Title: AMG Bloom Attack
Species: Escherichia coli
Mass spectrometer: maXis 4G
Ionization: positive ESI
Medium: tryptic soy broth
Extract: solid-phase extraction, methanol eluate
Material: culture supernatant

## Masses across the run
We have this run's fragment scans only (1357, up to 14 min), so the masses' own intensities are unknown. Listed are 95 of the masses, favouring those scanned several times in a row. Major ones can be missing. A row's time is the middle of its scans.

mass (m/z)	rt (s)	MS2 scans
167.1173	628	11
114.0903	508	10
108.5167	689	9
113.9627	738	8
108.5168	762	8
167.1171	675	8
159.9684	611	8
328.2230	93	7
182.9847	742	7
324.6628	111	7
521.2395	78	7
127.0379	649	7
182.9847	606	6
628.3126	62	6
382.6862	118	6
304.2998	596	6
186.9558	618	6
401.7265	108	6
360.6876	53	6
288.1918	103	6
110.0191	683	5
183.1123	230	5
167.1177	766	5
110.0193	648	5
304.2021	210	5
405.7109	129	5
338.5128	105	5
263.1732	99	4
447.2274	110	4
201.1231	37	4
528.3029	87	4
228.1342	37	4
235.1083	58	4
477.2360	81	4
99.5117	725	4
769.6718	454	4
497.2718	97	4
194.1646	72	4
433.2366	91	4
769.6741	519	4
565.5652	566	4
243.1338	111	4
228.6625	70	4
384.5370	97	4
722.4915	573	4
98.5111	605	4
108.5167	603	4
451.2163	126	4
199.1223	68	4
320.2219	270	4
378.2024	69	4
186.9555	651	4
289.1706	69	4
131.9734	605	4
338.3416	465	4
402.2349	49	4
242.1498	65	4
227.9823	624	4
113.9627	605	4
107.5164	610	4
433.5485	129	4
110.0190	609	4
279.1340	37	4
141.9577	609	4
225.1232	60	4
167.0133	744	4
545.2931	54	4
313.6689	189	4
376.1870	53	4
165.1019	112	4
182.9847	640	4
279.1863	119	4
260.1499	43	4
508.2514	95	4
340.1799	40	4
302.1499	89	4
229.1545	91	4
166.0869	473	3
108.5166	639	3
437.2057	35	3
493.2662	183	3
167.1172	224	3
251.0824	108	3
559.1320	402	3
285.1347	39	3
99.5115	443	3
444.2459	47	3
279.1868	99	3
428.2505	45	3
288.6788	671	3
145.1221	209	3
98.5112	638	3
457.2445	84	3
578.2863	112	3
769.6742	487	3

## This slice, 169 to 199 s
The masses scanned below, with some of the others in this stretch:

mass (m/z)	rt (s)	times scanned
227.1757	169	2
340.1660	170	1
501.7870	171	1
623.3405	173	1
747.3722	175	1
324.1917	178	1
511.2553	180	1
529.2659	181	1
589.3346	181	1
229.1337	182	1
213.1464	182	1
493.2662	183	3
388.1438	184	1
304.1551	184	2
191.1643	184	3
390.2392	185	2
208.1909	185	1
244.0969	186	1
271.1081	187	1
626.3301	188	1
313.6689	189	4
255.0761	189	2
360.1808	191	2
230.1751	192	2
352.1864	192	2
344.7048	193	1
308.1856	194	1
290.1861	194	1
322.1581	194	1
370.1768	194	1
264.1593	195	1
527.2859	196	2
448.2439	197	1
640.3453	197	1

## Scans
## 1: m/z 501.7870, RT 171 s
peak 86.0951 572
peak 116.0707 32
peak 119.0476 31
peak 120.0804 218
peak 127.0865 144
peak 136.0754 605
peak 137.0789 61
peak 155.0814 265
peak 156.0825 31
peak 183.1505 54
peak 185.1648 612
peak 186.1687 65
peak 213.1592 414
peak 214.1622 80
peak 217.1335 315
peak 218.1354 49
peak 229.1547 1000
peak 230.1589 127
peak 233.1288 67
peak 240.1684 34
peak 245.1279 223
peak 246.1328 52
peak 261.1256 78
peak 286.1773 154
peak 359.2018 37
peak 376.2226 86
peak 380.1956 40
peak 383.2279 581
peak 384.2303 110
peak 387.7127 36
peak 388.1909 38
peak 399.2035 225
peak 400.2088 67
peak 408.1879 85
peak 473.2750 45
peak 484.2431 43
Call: By mass alone: 120.0804 C8H10N+, 86.0951 C5H12N+. Formula: undetermined. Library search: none.

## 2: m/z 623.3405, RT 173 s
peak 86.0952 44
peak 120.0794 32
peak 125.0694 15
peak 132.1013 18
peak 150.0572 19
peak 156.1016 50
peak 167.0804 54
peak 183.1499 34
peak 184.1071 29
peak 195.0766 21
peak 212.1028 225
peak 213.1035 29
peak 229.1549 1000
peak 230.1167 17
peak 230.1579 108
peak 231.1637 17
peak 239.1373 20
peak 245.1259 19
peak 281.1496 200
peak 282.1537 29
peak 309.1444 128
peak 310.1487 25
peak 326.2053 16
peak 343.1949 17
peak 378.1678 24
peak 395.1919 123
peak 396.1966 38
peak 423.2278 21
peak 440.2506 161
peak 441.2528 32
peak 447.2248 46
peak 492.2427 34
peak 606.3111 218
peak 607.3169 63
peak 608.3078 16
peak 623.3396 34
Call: C29H47N6O9+; most likely C29H46N6O9 as [M+H]+. No structure assigned.
Peak formulas, by exact mass: 623.3396 = C29H47N6O9+ precursor; 606.3111 = C29H44N5O9+; 395.1919 = C18H27N4O6+; 212.1028 = C9H14N3O3+; 167.0804 = C8H11N2O2+; 156.1016 = C8H14NO2+; 86.0952 = C5H12N+

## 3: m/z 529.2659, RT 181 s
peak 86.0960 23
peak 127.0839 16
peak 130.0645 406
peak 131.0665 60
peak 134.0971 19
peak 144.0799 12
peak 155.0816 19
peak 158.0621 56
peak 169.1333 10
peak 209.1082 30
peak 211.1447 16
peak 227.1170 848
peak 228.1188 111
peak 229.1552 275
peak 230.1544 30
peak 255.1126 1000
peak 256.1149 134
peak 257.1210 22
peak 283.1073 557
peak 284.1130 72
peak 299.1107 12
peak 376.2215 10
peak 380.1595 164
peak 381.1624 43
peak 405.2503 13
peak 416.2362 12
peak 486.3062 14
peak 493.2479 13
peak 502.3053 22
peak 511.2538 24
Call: Best ion formula, uncertain: C27H37N4O7+. This ion alone may not settle the call.
Peak formulas, by exact mass: 227.1170 = C14H15N2O+; 130.0645 = C9H8N+

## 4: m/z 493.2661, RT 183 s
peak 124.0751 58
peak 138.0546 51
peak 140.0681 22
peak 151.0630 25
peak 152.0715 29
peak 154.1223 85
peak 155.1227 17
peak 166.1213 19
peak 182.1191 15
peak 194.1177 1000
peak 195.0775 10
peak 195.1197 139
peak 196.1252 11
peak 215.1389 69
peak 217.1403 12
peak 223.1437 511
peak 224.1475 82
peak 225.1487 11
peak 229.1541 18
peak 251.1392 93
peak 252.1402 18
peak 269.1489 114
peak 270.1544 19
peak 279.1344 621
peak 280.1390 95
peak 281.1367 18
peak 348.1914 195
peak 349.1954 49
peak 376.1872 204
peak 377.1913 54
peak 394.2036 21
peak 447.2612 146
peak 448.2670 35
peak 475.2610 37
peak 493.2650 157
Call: C24H37N4O7+; most likely C24H36N4O7 as [M+H]+. No structure assigned.
Peak formulas, by exact mass: 493.2650 = C24H37N4O7+ precursor; 447.2612 = C23H35N4O5+; 279.1344 = C14H19N2O4+; 269.1489 = C13H21N2O4+; 223.1437 = C12H19N2O2+; 215.1389 = C10H19N2O3+; 194.1177 = C11H16NO2+; 154.1223 = C9H16NO+; 138.0546 = C7H8NO2+; 124.0751 = C7H10NO+

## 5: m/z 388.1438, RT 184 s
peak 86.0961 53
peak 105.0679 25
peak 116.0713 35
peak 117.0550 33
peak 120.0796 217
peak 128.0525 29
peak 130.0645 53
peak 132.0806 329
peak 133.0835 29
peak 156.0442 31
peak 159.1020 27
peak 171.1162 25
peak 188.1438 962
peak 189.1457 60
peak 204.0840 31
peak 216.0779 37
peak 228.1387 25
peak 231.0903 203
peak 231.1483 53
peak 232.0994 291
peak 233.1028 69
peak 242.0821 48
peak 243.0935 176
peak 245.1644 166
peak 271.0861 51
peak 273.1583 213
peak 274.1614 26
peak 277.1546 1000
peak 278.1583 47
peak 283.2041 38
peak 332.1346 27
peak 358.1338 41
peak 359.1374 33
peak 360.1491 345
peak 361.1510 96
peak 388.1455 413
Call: Neutral losses: CO to 360.1491. By mass alone: 132.0806 C9H10N+, 130.0645 C9H8N+, 86.0961 C5H12N+. Formula: undetermined. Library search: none.

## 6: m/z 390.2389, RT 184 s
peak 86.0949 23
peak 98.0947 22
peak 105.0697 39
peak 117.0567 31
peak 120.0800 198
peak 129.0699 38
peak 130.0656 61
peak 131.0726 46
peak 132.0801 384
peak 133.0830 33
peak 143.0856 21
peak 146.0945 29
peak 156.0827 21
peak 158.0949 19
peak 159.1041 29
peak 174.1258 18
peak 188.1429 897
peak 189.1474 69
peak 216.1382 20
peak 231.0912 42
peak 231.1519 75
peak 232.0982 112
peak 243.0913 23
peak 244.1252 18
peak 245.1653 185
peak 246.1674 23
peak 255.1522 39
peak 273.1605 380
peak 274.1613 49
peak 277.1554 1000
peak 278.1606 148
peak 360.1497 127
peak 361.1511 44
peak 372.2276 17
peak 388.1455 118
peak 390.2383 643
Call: Best ion formula, uncertain: C21H32N3O4+.
Peak formulas, by exact mass: 390.2383 = C21H32N3O4+ precursor; 273.1605 = C16H21N2O2+; 245.1653 = C15H21N2O+; 188.1429 = C13H18N+; 132.0801 = C9H10N+; 130.0656 = C9H8N+; 120.0800 = C8H10N+

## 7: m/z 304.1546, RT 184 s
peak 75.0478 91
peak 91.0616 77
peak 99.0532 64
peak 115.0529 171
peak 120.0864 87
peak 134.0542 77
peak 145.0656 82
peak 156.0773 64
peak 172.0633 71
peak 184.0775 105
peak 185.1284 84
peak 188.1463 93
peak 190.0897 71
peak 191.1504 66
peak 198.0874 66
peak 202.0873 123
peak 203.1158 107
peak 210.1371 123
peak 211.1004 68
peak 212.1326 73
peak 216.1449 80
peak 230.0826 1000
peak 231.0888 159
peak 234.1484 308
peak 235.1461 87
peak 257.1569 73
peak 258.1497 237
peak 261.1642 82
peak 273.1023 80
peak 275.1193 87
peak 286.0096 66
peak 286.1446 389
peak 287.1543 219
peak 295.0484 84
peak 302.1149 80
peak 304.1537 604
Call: The ion is C17H22NO4+.

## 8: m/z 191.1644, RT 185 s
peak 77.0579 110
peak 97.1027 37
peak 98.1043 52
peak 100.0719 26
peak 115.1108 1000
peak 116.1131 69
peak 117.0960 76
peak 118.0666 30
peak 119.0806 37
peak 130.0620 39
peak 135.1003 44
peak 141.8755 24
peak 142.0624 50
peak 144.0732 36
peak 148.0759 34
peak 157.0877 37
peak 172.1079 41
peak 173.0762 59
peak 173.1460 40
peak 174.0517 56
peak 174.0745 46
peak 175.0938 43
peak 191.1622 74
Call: Best ion formula, uncertain: C10H23O3+.
Ranked candidates for C10H22O3 [M+H]+: 14% 1-(1-butoxypropan-2-yloxy)propan-2-ol, CCCCOCC(C)OCC(C)O; 86% not listed
Peak formulas, by exact mass: 191.1622 = C10H23O3+ precursor; 135.1003 = C6H15O3+; 115.1108 = C7H15O+; 77.0579 = C3H9O2+

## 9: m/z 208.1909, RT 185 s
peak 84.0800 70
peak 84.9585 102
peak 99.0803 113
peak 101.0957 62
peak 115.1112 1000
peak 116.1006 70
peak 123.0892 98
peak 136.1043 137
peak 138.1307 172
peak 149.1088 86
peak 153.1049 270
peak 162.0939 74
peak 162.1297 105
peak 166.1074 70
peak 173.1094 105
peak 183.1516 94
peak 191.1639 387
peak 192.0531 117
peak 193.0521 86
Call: Best ion formula, uncertain: C10H26NO3+.
Peak formulas, by exact mass: 191.1639 = C10H23O3+; 115.1112 = C7H15O+; 101.0957 = C6H13O+; 99.0803 = C6H11O+; 84.0800 = C5H10N+

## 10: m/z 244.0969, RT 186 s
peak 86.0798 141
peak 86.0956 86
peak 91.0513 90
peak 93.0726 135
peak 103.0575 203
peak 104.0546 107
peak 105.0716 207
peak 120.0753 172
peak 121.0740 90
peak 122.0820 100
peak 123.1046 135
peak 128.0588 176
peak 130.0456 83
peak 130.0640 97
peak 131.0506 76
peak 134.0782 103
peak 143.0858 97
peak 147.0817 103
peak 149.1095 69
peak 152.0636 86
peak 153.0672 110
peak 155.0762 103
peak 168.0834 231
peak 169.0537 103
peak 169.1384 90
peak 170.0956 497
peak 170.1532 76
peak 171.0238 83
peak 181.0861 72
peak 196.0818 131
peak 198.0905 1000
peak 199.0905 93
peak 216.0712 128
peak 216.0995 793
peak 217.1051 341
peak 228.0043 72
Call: C14H14NO3+; most likely C14H13NO3 as [M+H]+. No structure assigned.

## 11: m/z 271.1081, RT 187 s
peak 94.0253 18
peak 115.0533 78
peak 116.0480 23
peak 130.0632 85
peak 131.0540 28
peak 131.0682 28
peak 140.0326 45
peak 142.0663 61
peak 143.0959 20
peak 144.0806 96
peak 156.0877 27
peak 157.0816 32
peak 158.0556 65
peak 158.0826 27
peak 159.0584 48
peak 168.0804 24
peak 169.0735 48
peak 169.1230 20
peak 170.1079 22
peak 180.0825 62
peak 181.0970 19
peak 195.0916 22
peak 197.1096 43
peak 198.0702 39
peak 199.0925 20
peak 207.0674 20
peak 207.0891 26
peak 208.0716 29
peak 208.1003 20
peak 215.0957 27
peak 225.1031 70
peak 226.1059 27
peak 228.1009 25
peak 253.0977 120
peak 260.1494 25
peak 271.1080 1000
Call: Best ion formula, uncertain: C15H15N2O3+.
Peak formulas, by exact mass: 271.1080 = C15H15N2O3+ precursor; 253.0977 = C15H13N2O2+; 228.1009 = C14H14NO2+; 225.1031 = C14H13N2O+; 207.0891 = C14H11N2+; 195.0916 = C13H11N2+; 169.0735 = C11H9N2+; 168.0804 = C12H10N+; 144.0806 = C10H10N+; 140.0326 = C6H6NO3+; 130.0632 = C9H8N+; 116.0480 = C8H6N+; 115.0533 = C9H7+

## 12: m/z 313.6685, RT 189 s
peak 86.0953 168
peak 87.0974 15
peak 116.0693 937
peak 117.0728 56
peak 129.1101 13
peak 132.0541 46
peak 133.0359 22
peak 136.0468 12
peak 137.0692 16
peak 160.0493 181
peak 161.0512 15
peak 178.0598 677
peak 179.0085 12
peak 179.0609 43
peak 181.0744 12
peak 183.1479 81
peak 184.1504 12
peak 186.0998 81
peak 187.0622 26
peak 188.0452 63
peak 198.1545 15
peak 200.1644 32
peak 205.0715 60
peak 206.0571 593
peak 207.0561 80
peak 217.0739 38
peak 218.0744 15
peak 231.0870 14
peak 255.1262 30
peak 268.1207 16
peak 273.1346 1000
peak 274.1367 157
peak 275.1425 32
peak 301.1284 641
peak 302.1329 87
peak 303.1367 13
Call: By mass alone: 86.0953 C5H12N+. Formula: undetermined. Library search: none.

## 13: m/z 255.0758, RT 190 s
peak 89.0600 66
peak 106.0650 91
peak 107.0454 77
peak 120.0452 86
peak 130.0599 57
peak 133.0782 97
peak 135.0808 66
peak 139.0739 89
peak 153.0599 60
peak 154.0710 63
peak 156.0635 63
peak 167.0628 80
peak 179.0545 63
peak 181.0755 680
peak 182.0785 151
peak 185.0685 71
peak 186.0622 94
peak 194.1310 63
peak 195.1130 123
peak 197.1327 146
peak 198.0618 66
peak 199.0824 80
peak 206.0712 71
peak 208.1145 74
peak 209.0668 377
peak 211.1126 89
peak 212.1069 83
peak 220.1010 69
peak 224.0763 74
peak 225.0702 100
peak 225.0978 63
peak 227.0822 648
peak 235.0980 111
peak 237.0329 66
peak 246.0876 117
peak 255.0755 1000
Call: Best ion formula, uncertain: C14H11N2O3+.

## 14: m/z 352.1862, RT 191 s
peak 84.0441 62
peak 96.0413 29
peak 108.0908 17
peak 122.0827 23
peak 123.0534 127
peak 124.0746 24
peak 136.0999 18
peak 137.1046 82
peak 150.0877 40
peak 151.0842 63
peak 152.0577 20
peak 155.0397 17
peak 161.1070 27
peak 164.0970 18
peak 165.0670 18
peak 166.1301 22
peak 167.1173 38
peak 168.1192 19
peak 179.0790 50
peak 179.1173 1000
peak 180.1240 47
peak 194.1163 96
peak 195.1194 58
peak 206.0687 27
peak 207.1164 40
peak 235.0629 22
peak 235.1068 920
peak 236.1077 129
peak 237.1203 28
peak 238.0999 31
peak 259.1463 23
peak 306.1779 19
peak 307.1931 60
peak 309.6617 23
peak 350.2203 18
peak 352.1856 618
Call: Candidate ion formulas, none certain: C17H26N3O5+ 0.57. The first would be C17H25N3O5 as [M+H]+. Assuming C17H26N3O5+: peaks explained: 235.1068 C12H15N2O3+, 207.1164 C16H15+, 194.1163 C11H16NO2+, 179.1173 C10H15N2O+, 179.0790 C9H11N2O2+, 151.0842 C8H11N2O+, 123.0534 C6H7N2O+, 84.0441 C4H6NO+. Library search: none.

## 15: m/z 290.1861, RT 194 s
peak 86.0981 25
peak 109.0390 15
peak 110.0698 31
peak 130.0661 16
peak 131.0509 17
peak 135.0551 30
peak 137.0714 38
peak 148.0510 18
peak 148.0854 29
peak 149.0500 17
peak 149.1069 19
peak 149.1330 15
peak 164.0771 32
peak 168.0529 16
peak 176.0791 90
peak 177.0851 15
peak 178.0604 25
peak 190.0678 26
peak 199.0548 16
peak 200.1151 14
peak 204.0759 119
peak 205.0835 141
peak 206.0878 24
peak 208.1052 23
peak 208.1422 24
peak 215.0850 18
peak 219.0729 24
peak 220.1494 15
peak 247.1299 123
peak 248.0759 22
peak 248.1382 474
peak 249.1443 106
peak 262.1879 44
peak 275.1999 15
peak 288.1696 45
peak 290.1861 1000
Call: C16H24N3O2+; most likely C16H23N3O2 as [M+H]+. No structure assigned.
Peak formulas, by exact mass: 290.1861 = C16H24N3O2+ precursor; 262.1879 = C15H24N3O+; 248.1382 = C13H18N3O2+; 208.1422 = C11H18N3O+; 208.1052 = C10H14N3O2+; 204.0759 = C10H10N3O2+; 178.0604 = C8H8N3O2+; 176.0791 = C9H10N3O+; 149.1069 = C9H13N2+; 148.0854 = C8H10N3+; 137.0714 = C7H9N2O+; 135.0551 = C7H7N2O+; 110.0698 = C5H8N3+

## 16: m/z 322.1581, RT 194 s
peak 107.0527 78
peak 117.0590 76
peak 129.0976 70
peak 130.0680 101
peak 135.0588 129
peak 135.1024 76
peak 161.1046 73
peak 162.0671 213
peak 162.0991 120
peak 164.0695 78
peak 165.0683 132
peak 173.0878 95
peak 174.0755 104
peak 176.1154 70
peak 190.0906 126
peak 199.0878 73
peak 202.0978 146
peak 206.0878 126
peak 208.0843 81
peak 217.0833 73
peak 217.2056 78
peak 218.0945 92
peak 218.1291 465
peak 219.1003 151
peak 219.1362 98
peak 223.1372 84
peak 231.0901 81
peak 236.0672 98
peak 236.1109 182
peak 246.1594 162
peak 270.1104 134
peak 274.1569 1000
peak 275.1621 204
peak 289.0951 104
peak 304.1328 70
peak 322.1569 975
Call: Candidate ion formulas, none certain: C16H24N3O2S+ 0.27. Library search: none.

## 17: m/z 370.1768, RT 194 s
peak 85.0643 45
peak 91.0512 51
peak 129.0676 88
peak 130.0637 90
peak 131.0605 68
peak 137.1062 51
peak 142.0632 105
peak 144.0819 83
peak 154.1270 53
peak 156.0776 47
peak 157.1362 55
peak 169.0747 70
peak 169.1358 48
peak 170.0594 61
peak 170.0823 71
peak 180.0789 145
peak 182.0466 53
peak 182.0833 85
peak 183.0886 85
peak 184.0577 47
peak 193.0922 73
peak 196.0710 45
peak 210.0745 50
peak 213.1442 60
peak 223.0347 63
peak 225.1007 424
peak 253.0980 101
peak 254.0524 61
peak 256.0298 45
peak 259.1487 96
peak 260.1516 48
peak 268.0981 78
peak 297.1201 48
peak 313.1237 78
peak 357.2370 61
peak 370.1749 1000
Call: Best ion formula, uncertain: C20H24N3O4+.
Peak formulas, by exact mass: 370.1749 = C20H24N3O4+ precursor; 297.1201 = C17H17N2O3+; 254.0524 = C13H8N3O3+; 253.0980 = C15H13N2O2+; 225.1007 = C14H13N2O+; 210.0745 = C10H12NO4+; 196.0710 = C8H10N3O3+; 184.0577 = C8H10NO4+; 180.0789 = C13H10N+; 170.0594 = C11H8NO+; 169.0747 = C11H9N2+; 142.0632 = C10H8N+; 137.1062 = C8H13N2+; 131.0605 = C8H7N2+; 130.0637 = C9H8N+; 129.0676 = C10H9+; 91.0512 = C2H7N2O2+; 85.0643 = C5H9O+

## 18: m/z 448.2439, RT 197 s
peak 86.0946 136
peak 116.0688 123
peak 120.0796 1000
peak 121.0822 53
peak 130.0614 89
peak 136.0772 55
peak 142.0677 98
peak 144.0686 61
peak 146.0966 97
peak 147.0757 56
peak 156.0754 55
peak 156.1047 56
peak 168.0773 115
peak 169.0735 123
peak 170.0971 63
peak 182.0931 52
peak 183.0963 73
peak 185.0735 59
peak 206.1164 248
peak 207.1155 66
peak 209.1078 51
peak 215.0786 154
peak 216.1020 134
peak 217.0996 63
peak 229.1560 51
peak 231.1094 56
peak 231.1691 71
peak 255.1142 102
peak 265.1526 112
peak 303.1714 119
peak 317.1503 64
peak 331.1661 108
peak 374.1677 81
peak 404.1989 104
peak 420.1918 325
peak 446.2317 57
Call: By mass alone: 116.0688 C5H10NO2+, 86.0946 C5H12N+. Formula: undetermined. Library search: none.

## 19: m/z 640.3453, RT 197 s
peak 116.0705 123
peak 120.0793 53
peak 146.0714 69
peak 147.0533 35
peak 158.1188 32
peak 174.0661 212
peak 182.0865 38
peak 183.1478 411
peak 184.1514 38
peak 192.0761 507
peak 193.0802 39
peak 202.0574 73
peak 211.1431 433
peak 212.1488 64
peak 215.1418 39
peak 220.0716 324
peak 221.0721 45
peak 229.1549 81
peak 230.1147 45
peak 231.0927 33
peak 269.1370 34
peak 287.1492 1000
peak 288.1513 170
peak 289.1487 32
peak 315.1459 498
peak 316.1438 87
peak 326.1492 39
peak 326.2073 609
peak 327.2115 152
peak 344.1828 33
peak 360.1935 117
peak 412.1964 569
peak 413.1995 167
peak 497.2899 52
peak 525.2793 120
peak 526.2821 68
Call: C32H46N7O7+; most likely C32H45N7O7 as [M+H]+. No structure assigned. Likely class: Carboxylic acids and derivatives.
Peak formulas, by exact mass: 412.1964 = C21H26N5O4+; 316.1438 = C20H18N3O+; 211.1431 = C11H19N2O2+; 192.0761 = C9H10N3O2+; 183.1478 = C10H19N2O+; 174.0661 = C9H8N3O+; 120.0793 = C8H10N+; 116.0705 = C5H10NO2+

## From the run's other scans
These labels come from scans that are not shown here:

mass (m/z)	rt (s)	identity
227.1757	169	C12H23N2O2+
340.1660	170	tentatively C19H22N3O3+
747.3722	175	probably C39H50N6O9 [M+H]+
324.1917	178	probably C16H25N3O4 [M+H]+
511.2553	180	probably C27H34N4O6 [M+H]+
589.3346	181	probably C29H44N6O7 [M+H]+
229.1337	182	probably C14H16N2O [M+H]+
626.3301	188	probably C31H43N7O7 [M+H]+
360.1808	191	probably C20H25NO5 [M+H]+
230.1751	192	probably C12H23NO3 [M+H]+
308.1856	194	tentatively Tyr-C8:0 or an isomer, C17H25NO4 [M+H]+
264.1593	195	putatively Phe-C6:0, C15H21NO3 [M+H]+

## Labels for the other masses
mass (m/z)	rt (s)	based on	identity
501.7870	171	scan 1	no label
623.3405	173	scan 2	probably C29H46N6O9 [M+H]+
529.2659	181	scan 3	tentatively C27H37N4O7+
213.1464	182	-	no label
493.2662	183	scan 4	probably C24H36N4O7 [M+H]+
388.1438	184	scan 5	no label
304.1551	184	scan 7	probably C17H22NO4+
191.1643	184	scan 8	tentatively C10H23O3+
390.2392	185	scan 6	tentatively C21H32N3O4+
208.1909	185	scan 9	tentatively C10H26NO3+
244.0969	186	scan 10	probably C14H13NO3 [M+H]+
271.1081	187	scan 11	tentatively C15H15N2O3+
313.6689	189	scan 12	no label
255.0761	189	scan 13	tentatively C14H11N2O3+
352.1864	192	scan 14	no label
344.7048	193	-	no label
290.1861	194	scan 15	probably C16H23N3O2 [M+H]+
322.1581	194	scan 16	no label
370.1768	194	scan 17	tentatively C20H24N3O4+
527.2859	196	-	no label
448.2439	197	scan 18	no label
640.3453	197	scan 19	probably C32H45N7O7 [M+H]+